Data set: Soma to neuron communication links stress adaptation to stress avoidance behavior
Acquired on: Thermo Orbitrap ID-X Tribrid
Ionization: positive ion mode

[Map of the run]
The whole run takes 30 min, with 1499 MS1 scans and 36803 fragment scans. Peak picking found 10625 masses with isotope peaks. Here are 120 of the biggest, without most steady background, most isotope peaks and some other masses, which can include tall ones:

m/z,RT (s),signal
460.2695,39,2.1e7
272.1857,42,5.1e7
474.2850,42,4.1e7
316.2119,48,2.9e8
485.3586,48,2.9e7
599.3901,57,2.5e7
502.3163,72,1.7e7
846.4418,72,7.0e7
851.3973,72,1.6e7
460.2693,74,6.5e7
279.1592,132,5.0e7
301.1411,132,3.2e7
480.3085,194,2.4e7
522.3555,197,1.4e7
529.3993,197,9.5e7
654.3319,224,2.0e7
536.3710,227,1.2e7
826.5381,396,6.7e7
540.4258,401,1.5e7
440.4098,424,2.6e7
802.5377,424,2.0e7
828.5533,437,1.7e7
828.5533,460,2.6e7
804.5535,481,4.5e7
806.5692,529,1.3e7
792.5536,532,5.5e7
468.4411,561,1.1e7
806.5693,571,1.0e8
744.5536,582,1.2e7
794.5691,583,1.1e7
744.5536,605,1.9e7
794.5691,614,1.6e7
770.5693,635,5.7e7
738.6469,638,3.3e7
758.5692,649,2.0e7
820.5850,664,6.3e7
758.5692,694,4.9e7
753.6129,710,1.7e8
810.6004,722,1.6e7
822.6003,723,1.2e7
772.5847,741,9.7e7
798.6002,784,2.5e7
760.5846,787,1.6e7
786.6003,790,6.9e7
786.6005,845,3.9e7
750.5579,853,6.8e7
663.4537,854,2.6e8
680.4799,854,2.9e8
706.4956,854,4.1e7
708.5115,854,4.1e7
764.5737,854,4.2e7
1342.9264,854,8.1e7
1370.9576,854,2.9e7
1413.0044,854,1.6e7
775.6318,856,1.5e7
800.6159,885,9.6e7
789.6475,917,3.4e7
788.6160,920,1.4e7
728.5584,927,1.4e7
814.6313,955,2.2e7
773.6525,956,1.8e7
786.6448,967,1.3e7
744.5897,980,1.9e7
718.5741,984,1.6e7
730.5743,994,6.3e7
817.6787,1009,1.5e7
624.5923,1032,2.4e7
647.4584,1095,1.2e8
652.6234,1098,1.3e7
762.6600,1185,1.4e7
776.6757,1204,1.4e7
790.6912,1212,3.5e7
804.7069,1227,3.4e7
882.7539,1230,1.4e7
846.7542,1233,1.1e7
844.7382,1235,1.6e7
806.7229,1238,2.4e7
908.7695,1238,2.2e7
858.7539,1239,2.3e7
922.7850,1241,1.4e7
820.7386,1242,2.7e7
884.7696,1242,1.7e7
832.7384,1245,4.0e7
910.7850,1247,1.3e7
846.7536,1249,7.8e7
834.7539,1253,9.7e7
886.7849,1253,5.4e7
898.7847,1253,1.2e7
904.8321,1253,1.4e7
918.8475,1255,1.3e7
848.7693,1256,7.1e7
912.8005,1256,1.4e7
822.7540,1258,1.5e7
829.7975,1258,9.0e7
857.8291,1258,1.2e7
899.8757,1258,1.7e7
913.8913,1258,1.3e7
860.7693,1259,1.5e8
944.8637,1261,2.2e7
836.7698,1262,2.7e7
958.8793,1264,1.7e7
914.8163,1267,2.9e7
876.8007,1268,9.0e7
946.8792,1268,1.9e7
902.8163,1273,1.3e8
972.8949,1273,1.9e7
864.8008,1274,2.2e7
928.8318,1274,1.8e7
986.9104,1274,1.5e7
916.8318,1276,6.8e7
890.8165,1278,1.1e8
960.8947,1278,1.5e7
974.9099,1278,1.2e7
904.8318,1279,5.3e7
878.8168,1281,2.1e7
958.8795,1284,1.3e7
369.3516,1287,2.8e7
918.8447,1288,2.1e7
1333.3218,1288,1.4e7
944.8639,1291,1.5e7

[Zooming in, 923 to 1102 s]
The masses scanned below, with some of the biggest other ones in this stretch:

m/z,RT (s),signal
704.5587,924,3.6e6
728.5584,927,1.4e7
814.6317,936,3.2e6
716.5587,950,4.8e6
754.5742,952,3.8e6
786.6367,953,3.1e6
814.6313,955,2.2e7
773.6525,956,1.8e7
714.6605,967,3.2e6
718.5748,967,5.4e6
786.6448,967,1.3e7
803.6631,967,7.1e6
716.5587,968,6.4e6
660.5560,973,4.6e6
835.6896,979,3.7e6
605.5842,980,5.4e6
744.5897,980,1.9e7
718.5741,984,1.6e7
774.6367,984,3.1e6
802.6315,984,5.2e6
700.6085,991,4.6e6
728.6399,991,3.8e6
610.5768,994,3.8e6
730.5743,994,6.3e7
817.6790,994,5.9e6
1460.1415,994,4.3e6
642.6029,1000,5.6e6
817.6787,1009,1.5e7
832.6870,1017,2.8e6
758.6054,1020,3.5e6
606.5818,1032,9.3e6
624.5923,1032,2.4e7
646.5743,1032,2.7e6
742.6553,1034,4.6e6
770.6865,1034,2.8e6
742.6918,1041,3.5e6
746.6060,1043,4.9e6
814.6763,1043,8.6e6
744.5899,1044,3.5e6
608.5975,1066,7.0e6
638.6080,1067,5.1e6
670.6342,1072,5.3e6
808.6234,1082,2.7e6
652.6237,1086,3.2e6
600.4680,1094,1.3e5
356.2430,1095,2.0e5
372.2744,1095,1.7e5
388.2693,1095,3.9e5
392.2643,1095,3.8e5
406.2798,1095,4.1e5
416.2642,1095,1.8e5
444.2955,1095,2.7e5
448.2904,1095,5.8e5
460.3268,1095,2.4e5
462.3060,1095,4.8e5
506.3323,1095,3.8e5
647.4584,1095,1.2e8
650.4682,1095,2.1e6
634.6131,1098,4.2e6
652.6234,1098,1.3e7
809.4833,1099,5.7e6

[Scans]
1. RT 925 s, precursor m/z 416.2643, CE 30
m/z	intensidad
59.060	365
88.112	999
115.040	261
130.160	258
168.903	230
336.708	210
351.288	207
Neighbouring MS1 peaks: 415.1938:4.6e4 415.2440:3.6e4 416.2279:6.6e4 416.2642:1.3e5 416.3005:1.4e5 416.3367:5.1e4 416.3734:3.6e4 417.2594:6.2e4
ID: Low-mass fragments fit 88.112 C5H14N+, 59.060 C2H7N2+. No confident formula. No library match. The spectrum may be mixed.

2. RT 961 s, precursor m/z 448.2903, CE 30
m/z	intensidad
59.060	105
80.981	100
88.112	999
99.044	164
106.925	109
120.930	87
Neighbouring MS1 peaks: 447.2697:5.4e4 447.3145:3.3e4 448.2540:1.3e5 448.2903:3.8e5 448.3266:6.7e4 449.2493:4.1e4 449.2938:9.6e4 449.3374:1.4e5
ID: Low-mass fragments fit 99.044 C5H7O2+, 88.112 C5H14N+, 59.060 C2H7N2+. No confident formula. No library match.

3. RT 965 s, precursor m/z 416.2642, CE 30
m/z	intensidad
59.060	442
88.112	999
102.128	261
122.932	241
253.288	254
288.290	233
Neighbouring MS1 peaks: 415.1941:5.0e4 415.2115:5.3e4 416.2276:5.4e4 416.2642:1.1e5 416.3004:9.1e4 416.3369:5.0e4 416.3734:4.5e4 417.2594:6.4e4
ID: Low-mass fragments fit 102.128 C6H16N+, 88.112 C5H14N+, 59.060 C2H7N2+. No confident formula. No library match. The spectrum may be mixed.

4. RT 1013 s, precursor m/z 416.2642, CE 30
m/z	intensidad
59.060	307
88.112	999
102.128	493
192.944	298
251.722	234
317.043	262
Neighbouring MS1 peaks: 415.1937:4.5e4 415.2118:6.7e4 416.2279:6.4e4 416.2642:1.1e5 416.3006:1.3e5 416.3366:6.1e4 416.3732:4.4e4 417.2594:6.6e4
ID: Low-mass fragments fit 102.128 C6H16N+, 88.112 C5H14N+, 59.060 C2H7N2+. No confident formula. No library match. The spectrum may be mixed.

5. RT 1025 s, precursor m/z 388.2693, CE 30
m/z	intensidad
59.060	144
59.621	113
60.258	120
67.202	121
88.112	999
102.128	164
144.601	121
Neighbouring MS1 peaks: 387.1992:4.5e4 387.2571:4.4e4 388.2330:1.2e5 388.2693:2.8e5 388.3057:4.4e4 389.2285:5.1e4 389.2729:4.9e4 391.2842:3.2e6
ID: Tentative composition C20H38NO6+. Another ion of the same compound would help confirm this.
Fragment ions:
- 102.128: C6H16N+
- 88.112: C5H14N+

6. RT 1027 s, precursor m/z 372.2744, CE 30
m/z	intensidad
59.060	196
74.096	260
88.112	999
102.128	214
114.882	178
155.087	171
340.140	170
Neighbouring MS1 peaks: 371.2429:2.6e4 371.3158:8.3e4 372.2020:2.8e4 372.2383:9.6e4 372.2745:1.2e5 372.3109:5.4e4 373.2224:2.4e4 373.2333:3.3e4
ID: Tentative composition C20H38NO5+. This scan alone may not settle the call. The spectrum may be mixed.
Fragment ions:
- 102.128: C6H16N+
- 88.112: C5H14N+
- 74.096: C4H12N+

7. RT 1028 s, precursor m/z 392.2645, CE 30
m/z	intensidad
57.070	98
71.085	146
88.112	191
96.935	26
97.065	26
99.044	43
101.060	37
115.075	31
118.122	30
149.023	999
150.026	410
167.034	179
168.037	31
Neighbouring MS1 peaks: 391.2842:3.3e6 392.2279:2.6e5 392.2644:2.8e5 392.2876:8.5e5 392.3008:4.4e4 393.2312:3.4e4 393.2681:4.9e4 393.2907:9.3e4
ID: Tentative composition C19H38NO7+. Another ion of the same compound would help confirm this. The spectrum may be mixed.
Fragment ions:
- 167.034: C8H7O4+
- 149.023: C8H5O3+
- 99.044: C5H7O2+
- 88.112: C5H14N+
- 71.085: C5H11+
- 57.070: C4H9+

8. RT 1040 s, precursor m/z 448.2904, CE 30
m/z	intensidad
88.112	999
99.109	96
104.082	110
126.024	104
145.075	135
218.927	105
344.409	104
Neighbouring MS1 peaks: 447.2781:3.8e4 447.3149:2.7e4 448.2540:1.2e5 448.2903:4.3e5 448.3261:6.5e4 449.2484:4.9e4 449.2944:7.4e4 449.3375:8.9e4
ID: Low-mass fragments fit 88.112 C5H14N+. Tentative formulas, best first: C22H42NO8+, score 0.15. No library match.

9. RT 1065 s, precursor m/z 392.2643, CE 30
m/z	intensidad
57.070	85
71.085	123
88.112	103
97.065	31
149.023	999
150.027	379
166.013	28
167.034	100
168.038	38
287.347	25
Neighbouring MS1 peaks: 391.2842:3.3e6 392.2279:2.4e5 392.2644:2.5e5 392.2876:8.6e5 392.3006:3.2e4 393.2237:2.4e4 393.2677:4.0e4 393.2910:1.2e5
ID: Tentative composition C19H38NO7+. Another ion of the same compound would help confirm this. The spectrum may be mixed.
Fragment ions:
- 167.034: C8H7O4+
- 149.023: C8H5O3+
- 88.112: C5H14N+
- 71.085: C5H11+
- 57.070: C4H9+

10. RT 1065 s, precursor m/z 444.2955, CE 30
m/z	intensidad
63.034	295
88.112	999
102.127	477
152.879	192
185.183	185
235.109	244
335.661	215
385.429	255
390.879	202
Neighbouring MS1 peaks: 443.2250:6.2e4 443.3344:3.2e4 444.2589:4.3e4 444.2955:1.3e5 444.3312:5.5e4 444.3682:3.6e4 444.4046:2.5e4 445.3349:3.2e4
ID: Low-mass fragments fit 102.127 C6H16N+, 88.112 C5H14N+. Tentative formulas, best first: C23H42NO7+, score 0.20. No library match. The spectrum may be mixed.

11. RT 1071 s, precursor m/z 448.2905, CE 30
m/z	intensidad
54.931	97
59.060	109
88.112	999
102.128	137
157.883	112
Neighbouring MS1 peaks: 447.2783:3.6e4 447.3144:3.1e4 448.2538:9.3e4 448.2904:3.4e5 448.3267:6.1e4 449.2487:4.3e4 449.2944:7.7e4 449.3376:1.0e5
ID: Low-mass fragments fit 102.128 C6H16N+, 88.112 C5H14N+, 59.060 C2H7N2+. No confident formula. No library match.

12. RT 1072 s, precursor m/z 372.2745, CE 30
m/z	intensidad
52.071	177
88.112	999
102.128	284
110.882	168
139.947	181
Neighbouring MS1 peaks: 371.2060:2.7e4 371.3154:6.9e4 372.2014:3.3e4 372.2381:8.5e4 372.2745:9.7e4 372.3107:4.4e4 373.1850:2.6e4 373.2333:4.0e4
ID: Tentative composition C20H38NO5+. The spectrum may be mixed.
Possible structures for C20H34O5 [M+NH4]+ (probability):
- PGD1, CCCCCC(O)C=CC1C(=O)CC(O)C1CCCCCCC(=O)O (0.26)
- alprostadil, CCCCCC(O)C=CC1C(O)CC(=O)C1CCCCCCC(=O)O (0.03)
- none of these (0.71)
Fragment ions:
- 102.128: C6H16N+
- 88.112: C5H14N+

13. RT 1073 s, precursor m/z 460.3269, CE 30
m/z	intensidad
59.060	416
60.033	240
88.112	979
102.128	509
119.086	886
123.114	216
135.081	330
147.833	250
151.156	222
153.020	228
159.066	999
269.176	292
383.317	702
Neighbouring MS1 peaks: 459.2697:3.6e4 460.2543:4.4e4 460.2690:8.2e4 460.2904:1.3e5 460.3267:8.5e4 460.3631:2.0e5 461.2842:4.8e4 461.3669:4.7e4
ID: Low-mass fragments fit 159.066 C8H7N4+, 135.081 C9H11O+, 119.086 C9H11+, 102.128 C6H16N+, 88.112 C5H14N+, 59.060 C2H7N2+. No confident formula. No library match. The spectrum may be mixed.

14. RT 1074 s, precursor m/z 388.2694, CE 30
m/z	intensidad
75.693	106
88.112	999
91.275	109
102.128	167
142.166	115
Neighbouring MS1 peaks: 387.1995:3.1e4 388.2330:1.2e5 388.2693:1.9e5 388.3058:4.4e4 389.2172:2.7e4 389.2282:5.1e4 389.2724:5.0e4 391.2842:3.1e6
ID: Tentative composition C20H38NO6+. This scan alone may not settle the call. The spectrum may be mixed.
Fragment ions:
- 102.128: C6H16N+
- 88.112: C5H14N+

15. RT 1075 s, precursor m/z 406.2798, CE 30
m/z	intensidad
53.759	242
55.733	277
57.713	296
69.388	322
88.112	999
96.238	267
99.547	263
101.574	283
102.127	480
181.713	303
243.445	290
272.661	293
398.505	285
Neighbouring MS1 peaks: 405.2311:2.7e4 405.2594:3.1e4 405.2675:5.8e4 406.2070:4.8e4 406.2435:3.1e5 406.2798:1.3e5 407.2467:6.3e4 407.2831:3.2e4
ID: Tentative composition C20H40NO7+. This scan alone may not settle the call. Some main peaks are unassigned, so the spectrum may be mixed. The spectrum may be mixed.

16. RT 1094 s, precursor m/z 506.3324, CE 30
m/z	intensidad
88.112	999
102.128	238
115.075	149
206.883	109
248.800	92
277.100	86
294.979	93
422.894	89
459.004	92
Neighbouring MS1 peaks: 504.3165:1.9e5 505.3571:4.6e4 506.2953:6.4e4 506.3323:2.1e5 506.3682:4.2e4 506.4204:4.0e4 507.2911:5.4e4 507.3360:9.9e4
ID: Tentative formulas, best first: C25H48NO9+, score 0.65. Assuming C25H48NO9+: assigned ions: 115.075 C6H11O2+, 102.128 C6H16N+, 88.112 C5H14N+. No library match.

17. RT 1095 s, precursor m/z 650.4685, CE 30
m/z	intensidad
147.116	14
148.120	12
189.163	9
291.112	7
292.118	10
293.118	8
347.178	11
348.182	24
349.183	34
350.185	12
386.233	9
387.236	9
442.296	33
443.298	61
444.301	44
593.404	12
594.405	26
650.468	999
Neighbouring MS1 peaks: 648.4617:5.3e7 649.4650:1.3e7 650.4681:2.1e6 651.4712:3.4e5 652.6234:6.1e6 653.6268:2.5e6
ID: Precursor loses C4H8 to 594.405. Low-mass fragments fit 147.116 C11H15+. No confident formula. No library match.

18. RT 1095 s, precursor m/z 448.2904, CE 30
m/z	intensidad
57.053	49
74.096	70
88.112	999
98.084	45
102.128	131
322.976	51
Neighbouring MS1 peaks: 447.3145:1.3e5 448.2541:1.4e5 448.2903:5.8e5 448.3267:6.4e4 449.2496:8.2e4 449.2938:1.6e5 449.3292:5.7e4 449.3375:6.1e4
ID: Low-mass fragments fit 88.112 C5H14N+, 74.096 C4H12N+. Tentative formulas, best first: C22H42NO8+, score 0.38. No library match.

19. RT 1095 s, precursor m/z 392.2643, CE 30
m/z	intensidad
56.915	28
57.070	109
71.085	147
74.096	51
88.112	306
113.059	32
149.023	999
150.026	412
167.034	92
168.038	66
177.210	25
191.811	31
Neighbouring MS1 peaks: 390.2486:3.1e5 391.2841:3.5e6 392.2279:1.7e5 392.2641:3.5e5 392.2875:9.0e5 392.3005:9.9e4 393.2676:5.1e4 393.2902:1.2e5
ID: Tentative composition C19H38NO7+. Another ion of the same compound would help confirm this. The spectrum may be mixed.
Fragment ions:
- 167.034: C8H7O4+
- 149.023: C8H5O3+
- 88.112: C5H14N+
- 74.096: C4H12N+
- 71.085: C5H11+
- 57.070: C4H9+

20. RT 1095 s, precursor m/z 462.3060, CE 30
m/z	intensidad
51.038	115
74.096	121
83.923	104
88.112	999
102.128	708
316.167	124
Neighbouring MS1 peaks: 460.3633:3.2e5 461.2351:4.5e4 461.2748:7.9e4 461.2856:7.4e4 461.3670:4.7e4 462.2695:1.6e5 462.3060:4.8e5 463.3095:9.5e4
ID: Low-mass fragments fit 102.128 C6H16N+, 88.112 C5H14N+, 74.096 C4H12N+. Tentative formulas, best first: C23H44NO8+, score 0.71. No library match.

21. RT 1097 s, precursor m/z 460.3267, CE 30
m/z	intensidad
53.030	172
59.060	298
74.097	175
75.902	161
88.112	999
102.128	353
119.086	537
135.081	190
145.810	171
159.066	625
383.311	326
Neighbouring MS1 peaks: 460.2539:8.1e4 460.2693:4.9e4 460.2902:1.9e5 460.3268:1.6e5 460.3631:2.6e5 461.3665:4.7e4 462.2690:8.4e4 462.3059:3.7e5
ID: Low-mass fragments fit 119.086 C9H11+, 102.128 C6H16N+, 88.112 C5H14N+, 74.097 C4H12N+, 59.060 C2H7N2+. No confident formula. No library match. The spectrum may be mixed.

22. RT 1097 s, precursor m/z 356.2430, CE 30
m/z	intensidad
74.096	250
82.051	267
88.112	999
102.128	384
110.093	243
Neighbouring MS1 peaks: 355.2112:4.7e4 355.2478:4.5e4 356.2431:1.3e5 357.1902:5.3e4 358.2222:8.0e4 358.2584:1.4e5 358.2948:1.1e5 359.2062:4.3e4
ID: Tentative composition C19H34NO5+.
Fragment ions:
- 102.128: C6H16N+
- 88.112: C5H14N+
- 74.096: C4H12N+

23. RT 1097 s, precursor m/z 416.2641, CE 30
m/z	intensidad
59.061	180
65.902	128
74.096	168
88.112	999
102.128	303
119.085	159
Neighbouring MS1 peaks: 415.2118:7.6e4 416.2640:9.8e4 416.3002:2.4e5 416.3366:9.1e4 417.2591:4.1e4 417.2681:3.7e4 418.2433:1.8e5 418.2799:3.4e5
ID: Low-mass fragments fit 119.085 C9H11+, 102.128 C6H16N+, 88.112 C5H14N+, 74.096 C4H12N+, 59.061 C2H7N2+. No confident formula. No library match. The spectrum may be mixed.

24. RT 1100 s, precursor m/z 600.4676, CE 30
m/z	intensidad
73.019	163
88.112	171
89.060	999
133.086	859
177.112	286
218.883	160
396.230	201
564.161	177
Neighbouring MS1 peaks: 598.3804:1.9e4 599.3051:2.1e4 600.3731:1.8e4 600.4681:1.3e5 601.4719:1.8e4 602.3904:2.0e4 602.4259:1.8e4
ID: [M+NH4]+ of C30H62O10; probably Polidocanol, CCCCCCCCCCCCOCCOCCOCCOCCOCCOCCOCCOCCOCCO or a near isomer. Class: Organooxygen compounds.
Fragment ions:
- 177.112: C8H17O4+
- 133.086: C6H13O3+
- 89.060: C4H9O2+

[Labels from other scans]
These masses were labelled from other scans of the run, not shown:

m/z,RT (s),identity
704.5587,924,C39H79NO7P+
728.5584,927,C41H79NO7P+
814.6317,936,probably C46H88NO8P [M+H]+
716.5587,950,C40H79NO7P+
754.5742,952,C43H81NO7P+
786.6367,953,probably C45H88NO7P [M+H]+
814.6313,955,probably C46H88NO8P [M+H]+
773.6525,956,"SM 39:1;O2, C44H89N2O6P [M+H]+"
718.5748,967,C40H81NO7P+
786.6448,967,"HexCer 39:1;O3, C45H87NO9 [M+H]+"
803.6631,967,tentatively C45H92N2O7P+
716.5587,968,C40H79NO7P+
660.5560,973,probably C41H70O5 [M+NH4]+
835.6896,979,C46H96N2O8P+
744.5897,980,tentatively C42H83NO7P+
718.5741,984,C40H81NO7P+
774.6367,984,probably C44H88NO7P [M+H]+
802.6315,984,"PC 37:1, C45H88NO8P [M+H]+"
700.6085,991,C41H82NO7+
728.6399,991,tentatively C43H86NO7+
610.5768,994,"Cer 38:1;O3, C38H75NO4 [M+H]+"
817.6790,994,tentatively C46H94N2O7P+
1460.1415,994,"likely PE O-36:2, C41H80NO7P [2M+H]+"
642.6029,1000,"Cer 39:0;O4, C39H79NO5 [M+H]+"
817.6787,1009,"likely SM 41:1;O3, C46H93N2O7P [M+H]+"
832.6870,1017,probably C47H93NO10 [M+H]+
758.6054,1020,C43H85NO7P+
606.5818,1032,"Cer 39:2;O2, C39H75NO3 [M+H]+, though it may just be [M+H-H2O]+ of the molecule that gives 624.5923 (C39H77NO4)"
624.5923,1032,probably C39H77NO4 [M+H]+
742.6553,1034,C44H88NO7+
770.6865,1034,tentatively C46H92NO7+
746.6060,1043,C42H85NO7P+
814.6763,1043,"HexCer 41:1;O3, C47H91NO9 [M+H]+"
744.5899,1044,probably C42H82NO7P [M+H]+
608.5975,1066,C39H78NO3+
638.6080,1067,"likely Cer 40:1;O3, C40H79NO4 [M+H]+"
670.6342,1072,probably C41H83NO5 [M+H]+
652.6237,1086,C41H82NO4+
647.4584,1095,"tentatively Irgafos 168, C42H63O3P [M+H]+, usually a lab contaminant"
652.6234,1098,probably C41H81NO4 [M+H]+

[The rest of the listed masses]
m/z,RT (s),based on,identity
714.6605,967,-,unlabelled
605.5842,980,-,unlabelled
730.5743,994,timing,probably [M+H]+ of the molecule that gives 1460.1415 (likely PE O-36:2)
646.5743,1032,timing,probably [M+Na]+ of the molecule that gives 624.5923 (C39H77NO4)
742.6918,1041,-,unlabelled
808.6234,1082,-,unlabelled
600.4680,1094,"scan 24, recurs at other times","likely Polidocanol or an isomer, C30H62O10 [M+NH4]+, usually a lab contaminant (perhaps background, or a peak's tail)"
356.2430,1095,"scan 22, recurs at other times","tentatively C19H34NO5+ (perhaps background, or a peak's tail)"
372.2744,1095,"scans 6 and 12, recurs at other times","tentatively C20H38NO5+ (the spectrum may be mixed) (perhaps background, or a peak's tail)"
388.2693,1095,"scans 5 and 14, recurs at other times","tentatively C20H38NO6+ (perhaps background, or a peak's tail)"
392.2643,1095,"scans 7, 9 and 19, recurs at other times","tentatively C19H38NO7+ (the spectrum may be mixed) (perhaps background, or a peak's tail)"
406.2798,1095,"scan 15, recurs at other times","tentatively C20H40NO7+ (the spectrum may be mixed) (perhaps background, or a peak's tail)"
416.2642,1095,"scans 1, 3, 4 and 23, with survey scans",probably an isotope peak of 413.2661
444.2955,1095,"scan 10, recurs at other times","unlabelled (perhaps background, or a peak's tail)"
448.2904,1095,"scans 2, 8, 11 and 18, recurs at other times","unlabelled (perhaps background, or a peak's tail)"
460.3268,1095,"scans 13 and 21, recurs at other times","unlabelled (perhaps background, or a peak's tail)"
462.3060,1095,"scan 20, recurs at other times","unlabelled (perhaps background, or a peak's tail)"
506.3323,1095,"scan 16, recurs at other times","unlabelled (perhaps background, or a peak's tail)"
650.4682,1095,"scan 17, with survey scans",probably an isotope peak of 647.4584
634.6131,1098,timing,probably [M+H-H2O]+ of the molecule that gives 652.6234 (C41H81NO4)
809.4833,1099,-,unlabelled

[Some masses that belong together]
- At 994 s, 2 masses probably come from one molecule, likely PE O-36:2 (C41H80NO7P): 1460.1415 [2M+H]+ and 730.5743 [M+H]+.
- At 1032 s, 2 masses probably come from one molecule, C39H77NO4: 624.5923 [M+H]+ and 646.5743 [M+Na]+.
- At 1098 s, 2 masses probably come from one molecule, C41H81NO4: 652.6234 [M+H]+ and 634.6131 [M+H-H2O]+.